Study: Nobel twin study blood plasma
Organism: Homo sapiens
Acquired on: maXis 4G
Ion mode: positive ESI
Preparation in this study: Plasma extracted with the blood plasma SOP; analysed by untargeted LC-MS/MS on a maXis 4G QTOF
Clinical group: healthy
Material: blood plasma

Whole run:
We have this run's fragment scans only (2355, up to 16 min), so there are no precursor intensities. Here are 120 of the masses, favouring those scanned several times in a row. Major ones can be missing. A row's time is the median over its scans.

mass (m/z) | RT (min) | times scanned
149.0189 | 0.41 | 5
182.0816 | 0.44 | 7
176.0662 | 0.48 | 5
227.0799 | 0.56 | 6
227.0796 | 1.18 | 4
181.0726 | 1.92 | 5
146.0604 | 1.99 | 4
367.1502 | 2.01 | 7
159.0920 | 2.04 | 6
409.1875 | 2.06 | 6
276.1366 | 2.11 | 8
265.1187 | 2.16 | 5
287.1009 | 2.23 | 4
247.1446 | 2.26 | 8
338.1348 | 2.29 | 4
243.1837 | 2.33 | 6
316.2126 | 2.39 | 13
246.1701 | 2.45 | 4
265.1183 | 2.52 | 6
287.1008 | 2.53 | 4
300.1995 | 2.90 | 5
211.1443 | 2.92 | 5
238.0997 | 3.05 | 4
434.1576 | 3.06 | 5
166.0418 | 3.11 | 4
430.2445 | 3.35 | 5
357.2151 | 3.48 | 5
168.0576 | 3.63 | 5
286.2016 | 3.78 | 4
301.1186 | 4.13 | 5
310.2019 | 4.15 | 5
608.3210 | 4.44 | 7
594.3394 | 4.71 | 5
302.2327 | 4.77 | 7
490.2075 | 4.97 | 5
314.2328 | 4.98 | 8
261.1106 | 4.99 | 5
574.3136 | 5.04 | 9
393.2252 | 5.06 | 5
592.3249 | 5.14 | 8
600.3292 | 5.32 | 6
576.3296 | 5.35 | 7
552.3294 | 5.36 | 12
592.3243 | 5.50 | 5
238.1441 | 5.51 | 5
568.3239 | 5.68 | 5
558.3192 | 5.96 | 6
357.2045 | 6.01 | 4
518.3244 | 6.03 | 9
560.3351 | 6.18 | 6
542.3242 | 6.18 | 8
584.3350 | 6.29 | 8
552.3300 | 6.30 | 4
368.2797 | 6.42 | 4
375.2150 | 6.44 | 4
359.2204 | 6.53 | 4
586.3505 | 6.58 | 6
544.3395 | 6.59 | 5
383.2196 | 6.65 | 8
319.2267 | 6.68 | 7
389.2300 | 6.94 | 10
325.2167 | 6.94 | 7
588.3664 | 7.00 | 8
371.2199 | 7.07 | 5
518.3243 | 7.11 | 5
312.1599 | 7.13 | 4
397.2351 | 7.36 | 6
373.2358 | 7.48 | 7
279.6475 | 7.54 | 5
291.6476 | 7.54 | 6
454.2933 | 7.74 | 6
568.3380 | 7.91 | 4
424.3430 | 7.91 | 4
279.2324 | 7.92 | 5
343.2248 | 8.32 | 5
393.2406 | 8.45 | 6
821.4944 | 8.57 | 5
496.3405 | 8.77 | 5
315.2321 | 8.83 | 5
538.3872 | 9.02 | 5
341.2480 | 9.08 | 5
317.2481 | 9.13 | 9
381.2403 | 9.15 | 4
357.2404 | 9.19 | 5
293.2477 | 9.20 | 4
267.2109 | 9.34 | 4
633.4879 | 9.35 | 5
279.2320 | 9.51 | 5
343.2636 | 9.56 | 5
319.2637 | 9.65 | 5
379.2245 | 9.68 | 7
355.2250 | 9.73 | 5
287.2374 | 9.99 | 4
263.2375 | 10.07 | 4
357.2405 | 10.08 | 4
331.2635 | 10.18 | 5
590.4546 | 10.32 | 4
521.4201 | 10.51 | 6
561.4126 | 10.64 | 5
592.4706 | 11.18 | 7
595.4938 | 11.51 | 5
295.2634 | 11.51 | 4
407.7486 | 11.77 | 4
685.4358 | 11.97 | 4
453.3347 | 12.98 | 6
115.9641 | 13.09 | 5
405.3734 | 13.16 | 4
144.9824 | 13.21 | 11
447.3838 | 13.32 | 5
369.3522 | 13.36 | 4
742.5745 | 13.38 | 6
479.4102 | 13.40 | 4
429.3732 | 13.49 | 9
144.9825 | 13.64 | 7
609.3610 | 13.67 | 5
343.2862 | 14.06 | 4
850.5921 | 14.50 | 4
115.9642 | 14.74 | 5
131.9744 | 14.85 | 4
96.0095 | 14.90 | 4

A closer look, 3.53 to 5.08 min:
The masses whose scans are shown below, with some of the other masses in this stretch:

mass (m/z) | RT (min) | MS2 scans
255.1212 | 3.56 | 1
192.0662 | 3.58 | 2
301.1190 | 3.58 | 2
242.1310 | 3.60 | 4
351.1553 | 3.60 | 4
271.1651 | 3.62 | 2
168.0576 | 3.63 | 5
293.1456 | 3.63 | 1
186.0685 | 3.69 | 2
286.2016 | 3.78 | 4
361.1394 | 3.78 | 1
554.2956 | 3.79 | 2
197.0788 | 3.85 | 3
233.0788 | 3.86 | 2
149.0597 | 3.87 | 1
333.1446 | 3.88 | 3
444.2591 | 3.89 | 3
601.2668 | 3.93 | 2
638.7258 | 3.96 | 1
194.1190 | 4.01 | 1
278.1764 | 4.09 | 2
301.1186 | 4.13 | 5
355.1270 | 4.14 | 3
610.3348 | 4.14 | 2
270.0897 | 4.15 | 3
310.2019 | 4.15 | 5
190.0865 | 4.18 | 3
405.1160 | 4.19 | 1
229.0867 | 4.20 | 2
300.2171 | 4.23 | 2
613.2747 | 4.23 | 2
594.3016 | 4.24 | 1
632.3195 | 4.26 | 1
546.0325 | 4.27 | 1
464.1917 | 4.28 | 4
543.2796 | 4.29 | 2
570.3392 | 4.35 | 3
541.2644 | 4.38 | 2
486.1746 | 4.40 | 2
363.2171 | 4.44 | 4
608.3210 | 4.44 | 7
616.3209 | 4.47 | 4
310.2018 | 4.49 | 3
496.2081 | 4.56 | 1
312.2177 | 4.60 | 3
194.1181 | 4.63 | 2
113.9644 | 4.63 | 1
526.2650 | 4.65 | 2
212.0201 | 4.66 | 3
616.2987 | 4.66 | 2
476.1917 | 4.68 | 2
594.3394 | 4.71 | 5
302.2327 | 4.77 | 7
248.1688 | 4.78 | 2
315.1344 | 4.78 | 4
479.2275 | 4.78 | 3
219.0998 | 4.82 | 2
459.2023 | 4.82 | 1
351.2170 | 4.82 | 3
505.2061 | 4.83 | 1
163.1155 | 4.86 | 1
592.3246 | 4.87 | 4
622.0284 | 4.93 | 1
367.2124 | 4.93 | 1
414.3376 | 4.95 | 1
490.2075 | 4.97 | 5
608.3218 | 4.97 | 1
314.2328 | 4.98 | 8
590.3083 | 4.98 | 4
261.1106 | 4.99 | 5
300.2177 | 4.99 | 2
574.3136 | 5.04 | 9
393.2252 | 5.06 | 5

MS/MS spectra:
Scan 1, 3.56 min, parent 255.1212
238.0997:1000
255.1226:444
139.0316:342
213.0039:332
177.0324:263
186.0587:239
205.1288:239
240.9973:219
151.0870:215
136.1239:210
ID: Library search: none. No formula scored well. By mass alone: 151.0870 C8H11N2O+.

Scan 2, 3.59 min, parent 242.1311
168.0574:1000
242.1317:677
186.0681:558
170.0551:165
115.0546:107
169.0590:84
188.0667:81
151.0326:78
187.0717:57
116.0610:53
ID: [M+H]+ of C13H20ClNO: threo-Dihydrobupropion, CC(NC(C)(C)C)C(O)c1cccc(Cl)c1. Likely class: Benzene and substituted derivatives.
Annotated peaks:
m/z 242.1317 C13H21ClNO+ precursor
m/z 186.0681 C9H13ClNO+ from *NC(C)C(O)c1cccc(Cl)c1
m/z 168.0574 C9H11ClN+ (C4H10O lost)
m/z 115.0546 C9H7+
Structure candidates for C13H20ClNO [M+H]+, most likely first:
threo-Dihydrobupropion, CC(NC(C)(C)C)C(O)c1cccc(Cl)c1: 0.96
other: 0.04

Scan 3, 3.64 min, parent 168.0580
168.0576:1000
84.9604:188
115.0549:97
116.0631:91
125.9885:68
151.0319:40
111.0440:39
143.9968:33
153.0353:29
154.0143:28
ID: Tentative composition C9H11ClN+. Another ion of the same compound would help confirm this.

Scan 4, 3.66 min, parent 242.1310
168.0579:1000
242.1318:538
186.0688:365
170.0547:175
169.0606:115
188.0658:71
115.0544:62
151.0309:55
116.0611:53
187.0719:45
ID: [M+H]+ of C13H20ClNO: threo-Dihydrobupropion, CC(NC(C)(C)C)C(O)c1cccc(Cl)c1. Likely class: Benzene and substituted derivatives.
Annotated peaks:
m/z 242.1318 C13H21ClNO+ precursor
m/z 186.0688 C9H13ClNO+ from *NC(C)C(O)c1cccc(Cl)c1
m/z 168.0579 C9H11ClN+ (C4H10O lost)
m/z 115.0544 C9H7+
Structure candidates for C13H20ClNO [M+H]+, most likely first:
threo-Dihydrobupropion, CC(NC(C)(C)C)C(O)c1cccc(Cl)c1: 0.96
other: 0.04

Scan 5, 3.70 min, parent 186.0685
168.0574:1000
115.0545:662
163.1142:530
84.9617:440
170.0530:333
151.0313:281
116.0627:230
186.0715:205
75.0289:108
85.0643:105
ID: Tentative composition C9H13ClNO+. May be an in-source fragment. Some main peaks are unassigned, so the spectrum may be mixed.

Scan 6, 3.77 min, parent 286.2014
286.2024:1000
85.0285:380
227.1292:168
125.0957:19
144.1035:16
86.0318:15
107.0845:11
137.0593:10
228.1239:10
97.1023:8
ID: CAR 8:1, C15H27NO4, [M+H]+; acylcarnitine by its class-specific fragments.
Annotated peaks:
m/z 286.2024 C15H28NO4+ precursor
m/z 227.1292 C12H19O4+ (C3H9N lost)
m/z 125.0957 C8H13O+
m/z 85.0285 C4H5O2+

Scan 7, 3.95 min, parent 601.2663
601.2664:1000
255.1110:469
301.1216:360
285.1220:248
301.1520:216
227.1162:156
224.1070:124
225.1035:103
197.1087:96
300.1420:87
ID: C33H37N4O7+; most likely C33H36N4O7 as [M+H]+. No structure assigned. Likely class: Tetrapyrroles and derivatives.
Annotated peaks:
m/z 601.2664 C33H37N4O7+ precursor
m/z 301.1520 C12H21N4O5+
m/z 301.1216 C19H15N3O+•
m/z 285.1220 C13H19NO6+•
m/z 255.1110 C12H17NO5+•
m/z 227.1162 C11H17NO4+•
m/z 225.1035 C14H13N2O+
m/z 224.1070 C15H14NO+

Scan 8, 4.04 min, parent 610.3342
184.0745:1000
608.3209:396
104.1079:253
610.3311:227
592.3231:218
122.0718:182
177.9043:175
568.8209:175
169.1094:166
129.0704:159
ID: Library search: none. No formula scored well. Mass differences fit H2O to 592.3231. By mass alone: 129.0704 C10H9+, 122.0718 C6H8N3+.

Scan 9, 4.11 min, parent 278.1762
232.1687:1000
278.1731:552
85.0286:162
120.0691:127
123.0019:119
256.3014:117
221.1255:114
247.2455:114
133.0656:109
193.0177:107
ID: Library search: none. No formula scored well. By mass alone: 85.0286 C4H5O2+.

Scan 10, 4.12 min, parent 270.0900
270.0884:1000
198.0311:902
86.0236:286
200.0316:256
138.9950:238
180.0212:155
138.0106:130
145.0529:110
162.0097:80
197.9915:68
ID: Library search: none. Candidate ion formulas, none certain: C12H17NO4P+ 0.21. By mass alone: 86.0236 C3H4NO2+.

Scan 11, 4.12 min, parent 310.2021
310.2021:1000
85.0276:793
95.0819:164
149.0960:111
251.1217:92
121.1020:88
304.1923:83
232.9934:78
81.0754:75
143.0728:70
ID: Composition C17H28NO4+; not identified further. This scan alone may not settle the call.

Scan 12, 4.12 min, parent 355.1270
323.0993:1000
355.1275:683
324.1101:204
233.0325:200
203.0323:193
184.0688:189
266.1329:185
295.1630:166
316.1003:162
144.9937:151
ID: Tentative composition C17H20N2NaO5+. This scan alone may not settle the call.

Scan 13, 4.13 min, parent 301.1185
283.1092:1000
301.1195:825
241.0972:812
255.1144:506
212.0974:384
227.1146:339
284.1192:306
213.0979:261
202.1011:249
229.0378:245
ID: Composition C16H17N2O4+; not identified further.

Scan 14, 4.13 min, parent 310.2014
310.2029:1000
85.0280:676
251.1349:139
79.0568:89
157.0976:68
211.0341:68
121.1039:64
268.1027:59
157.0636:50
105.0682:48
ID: Composition C17H28NO4+; not identified further. Likely class: Fatty Acyls.
Annotated peaks:
m/z 310.2029 C17H28NO4+ precursor
m/z 85.0280 C4H5O2+

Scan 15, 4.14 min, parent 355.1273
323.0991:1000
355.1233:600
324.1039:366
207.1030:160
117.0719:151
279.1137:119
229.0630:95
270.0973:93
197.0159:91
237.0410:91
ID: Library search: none. No formula scored well.

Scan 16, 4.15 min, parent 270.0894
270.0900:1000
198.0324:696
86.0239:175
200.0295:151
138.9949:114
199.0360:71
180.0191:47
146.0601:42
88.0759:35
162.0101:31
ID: Tentative composition C13H17ClNO3+.
Annotated peaks:
m/z 270.0900 C13H17ClNO3+ precursor
m/z 198.0324 C9H9ClNO2+ (C4H8O lost)
m/z 146.0601 C9H8NO+
m/z 138.9949 C7H4ClO+
m/z 88.0759 C4H10NO+
m/z 86.0239 C3H4NO2+

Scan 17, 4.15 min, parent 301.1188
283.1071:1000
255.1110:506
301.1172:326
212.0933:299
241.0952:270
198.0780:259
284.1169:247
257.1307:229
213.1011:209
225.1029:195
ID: C16H17N2O4+; most likely C16H16N2O4 as [M+H]+. No structure assigned.

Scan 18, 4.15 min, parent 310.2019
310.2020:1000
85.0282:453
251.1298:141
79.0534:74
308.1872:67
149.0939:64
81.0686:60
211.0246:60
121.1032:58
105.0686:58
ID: Composition C17H28NO4+; not identified further.

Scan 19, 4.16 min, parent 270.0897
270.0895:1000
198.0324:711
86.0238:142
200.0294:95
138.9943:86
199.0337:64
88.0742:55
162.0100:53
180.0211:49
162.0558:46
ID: Tentative composition C13H17ClNO3+.
Annotated peaks:
m/z 270.0895 C13H17ClNO3+ precursor
m/z 198.0324 C9H9ClNO2+ (C4H8O lost)
m/z 180.0211 C9H7ClNO+ (C4H10O2 lost)
m/z 162.0558 C9H8NO2+
m/z 138.9943 C7H4ClO+
m/z 86.0238 C3H4NO2+

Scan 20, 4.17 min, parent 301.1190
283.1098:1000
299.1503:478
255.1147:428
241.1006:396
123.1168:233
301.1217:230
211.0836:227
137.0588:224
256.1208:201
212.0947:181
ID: Tentative composition C16H17N2O4+.

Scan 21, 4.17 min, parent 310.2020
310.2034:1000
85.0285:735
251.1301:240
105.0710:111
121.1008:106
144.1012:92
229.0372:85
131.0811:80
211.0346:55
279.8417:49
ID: C17H28NO4+; most likely C17H27NO4 as [M+H]+. No structure assigned. Likely class: Fatty Acyls.
Annotated peaks:
m/z 310.2034 C17H28NO4+ precursor
m/z 144.1012 C7H14NO2+
m/z 121.1008 C9H13+
m/z 105.0710 C8H9+
m/z 85.0285 C4H5O2+

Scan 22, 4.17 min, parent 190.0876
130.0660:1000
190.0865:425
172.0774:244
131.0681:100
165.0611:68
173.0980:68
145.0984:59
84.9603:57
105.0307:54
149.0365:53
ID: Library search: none. No formula scored well. Mass differences fit H2O to 172.0774, C2H4O2 to 130.0660. By mass alone: 130.0660 C9H8N+. Often a marker: 130.0660 (indole methylene); isomers are possible.

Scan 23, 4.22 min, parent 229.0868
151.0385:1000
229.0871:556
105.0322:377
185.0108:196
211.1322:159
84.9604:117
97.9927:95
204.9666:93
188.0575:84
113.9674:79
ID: Tentative composition C14H13O3+. Likely class: Benzene and substituted derivatives.
Annotated peaks:
m/z 229.0871 C14H13O3+ precursor
m/z 151.0385 C8H7O3+ (C6H6 lost)
Structure candidates for C14H12O3 [M+H]+, most likely first:
oxybenzone, COc1ccc(C(=O)c2ccccc2)c(O)c1: 0.36
other: 0.64

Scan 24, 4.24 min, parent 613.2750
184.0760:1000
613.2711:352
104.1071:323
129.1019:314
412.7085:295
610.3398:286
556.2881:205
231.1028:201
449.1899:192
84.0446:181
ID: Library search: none. No formula scored well. By mass alone: 104.1071 C5H14NO+, 84.0446 C4H6NO+. Often a marker: 104.1071 (choline), 84.0446 (glutamate or glutamine fragment); isomers are possible.

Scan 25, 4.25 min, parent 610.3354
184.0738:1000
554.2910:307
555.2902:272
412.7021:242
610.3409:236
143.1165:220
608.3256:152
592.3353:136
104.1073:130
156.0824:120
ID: Tentative composition C28H53NO11P+. Another ion of the same compound would help confirm this.

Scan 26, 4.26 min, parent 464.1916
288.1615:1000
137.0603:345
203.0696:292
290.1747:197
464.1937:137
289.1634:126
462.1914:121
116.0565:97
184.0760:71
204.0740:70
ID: Tentative composition C23H30NO9+.

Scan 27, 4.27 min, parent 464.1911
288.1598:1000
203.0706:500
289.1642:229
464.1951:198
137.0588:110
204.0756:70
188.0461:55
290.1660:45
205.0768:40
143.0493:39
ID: C23H30NO9+; most likely C23H29NO9 as [M+H]+. No structure assigned. Likely class: Organooxygen compounds.
Annotated peaks:
m/z 464.1951 C23H30NO9+ precursor
m/z 288.1598 C17H22NO3+
m/z 203.0706 C12H11O3+
Structure candidates for C23H29NO9 [M+H]+, most likely first:
COc1cc(C=CC=CC(=O)N2CCCCC2)ccc1OC1OC(C(=O)O)C(O)C(O)C1O (in silico): 0.21
COc1ccc(C=CC=CC(=O)N2CCCCC2)cc1OC1OC(C(=O)O)C(O)C(O)C1O (in silico): 0.03
other: 0.76

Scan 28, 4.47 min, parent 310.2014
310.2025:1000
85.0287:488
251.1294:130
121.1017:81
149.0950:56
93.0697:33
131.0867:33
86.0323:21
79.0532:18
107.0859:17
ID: acylcarnitine; CAR 10:3; C17H27NO4; [M+H]+.
Annotated peaks:
m/z 310.2025 C17H28NO4+ precursor
m/z 131.0867 C10H11+
m/z 121.1017 C9H13+
m/z 93.0697 C7H9+
m/z 85.0287 C4H5O2+

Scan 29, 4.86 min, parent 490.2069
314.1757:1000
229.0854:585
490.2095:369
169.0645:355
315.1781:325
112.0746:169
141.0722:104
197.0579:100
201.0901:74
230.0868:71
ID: C25H32NO9+; most likely C25H31NO9 as [M+H]+. No structure assigned.
Annotated peaks:
m/z 490.2095 C25H32NO9+ precursor
m/z 314.1757 C19H24NO3+
m/z 229.0854 C14H13O3+
m/z 169.0645 C12H9O+
Structure candidates for C25H31NO9 [M+H]+, most likely first:
COc1cc(C=CC=CC=CC(=O)N2CCCCC2)ccc1OC1OC(C(=O)O)C(O)C(O)C1O (in silico): 0.15
other: 0.85

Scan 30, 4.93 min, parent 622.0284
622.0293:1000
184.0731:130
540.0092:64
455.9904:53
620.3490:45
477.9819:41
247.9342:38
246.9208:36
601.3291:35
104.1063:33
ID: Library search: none. No formula scored well.

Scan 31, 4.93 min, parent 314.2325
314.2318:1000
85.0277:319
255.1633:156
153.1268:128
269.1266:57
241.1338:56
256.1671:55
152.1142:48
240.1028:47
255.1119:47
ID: Tentative composition C17H32NO4+.

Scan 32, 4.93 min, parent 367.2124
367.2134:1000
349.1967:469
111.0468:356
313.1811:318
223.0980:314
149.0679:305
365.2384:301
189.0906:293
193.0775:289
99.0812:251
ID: Tentative composition C20H31O6+. This scan alone may not settle the call.

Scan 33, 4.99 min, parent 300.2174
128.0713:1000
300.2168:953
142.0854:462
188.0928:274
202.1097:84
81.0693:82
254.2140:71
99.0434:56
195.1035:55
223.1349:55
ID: C16H30NO4+; most likely C16H29NO4 as [M+H]+. No structure assigned. Likely class: Carboxylic acids and derivatives.
Annotated peaks:
m/z 300.2168 C16H30NO4+ precursor
m/z 188.0928 C8H14NO4+
m/z 128.0713 C6H10NO2+
m/z 99.0434 C5H7O2+
m/z 81.0693 C6H9+

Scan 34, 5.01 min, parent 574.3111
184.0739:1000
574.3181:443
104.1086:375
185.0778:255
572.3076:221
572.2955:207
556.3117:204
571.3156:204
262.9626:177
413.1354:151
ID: Tentative composition C26H50NNaO9P+. Another ion of the same compound would help confirm this.

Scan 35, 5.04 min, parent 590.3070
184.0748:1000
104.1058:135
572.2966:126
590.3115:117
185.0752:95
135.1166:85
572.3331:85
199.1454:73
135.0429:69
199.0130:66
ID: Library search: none. No formula scored well. Mass differences fit H2O to 572.2966. By mass alone: 135.1166 C10H15+.

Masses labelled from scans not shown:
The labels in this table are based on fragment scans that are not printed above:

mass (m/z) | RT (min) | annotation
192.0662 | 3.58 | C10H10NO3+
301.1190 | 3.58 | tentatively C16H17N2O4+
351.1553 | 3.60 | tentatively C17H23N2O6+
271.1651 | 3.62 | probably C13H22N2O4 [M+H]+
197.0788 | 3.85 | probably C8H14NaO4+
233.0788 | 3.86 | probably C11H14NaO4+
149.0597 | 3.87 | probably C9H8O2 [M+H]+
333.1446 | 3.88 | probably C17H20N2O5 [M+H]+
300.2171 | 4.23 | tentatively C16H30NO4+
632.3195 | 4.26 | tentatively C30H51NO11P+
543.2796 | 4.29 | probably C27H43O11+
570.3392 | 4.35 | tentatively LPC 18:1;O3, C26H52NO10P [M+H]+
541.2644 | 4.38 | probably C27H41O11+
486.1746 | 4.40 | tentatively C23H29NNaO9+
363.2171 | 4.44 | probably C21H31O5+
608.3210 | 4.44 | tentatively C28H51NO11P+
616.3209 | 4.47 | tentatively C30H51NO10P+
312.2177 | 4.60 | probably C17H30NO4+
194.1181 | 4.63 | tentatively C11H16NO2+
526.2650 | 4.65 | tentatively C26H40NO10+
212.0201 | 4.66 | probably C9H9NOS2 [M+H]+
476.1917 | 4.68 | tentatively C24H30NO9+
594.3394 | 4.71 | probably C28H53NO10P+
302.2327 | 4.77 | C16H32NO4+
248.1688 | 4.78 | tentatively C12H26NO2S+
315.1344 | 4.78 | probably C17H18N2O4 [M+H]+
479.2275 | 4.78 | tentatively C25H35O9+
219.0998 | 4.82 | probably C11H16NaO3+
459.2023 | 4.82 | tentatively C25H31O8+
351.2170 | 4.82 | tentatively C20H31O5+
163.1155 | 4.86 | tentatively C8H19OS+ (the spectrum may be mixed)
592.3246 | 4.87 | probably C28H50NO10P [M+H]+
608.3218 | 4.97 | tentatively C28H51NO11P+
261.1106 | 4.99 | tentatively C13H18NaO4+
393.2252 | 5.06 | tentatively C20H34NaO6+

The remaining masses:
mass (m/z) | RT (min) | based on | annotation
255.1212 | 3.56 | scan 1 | unassigned
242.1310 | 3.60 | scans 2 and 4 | threo-Dihydrobupropion, C13H20ClNO [M+H]+
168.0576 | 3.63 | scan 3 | tentatively C9H11ClN+
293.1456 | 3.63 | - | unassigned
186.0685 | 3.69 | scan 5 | tentatively C9H13ClNO+ (the spectrum may be mixed)
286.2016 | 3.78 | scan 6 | CAR 8:1, C15H27NO4 [M+H]+
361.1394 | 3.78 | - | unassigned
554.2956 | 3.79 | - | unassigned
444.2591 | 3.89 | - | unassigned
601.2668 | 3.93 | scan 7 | probably C33H36N4O7 [M+H]+
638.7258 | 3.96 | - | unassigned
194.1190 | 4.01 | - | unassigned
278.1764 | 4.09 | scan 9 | unassigned
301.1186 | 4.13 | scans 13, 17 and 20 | probably C16H16N2O4 [M+H]+
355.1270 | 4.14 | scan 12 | tentatively C17H20N2NaO5+
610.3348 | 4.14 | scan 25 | tentatively C28H53NO11P+
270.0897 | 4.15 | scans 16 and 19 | tentatively C13H17ClNO3+
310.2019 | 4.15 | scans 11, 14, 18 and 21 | probably C17H27NO4 [M+H]+
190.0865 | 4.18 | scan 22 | unassigned
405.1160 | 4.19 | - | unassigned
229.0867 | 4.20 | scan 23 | tentatively C14H13O3+
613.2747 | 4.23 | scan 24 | unassigned
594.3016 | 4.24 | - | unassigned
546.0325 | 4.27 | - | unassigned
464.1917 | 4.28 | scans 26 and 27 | probably C23H29NO9 [M+H]+
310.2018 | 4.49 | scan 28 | CAR 10:3, C17H27NO4 [M+H]+
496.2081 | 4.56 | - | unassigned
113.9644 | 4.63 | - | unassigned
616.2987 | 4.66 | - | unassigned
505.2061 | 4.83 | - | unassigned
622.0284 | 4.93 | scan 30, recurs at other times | unassigned (perhaps background, or a peak's tail)
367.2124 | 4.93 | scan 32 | tentatively C20H31O6+
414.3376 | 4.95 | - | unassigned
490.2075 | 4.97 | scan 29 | probably C25H31NO9 [M+H]+
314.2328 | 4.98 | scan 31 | tentatively C17H32NO4+
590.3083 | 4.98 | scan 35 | unassigned
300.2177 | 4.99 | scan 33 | probably C16H29NO4 [M+H]+
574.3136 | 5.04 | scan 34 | tentatively C26H50NNaO9P+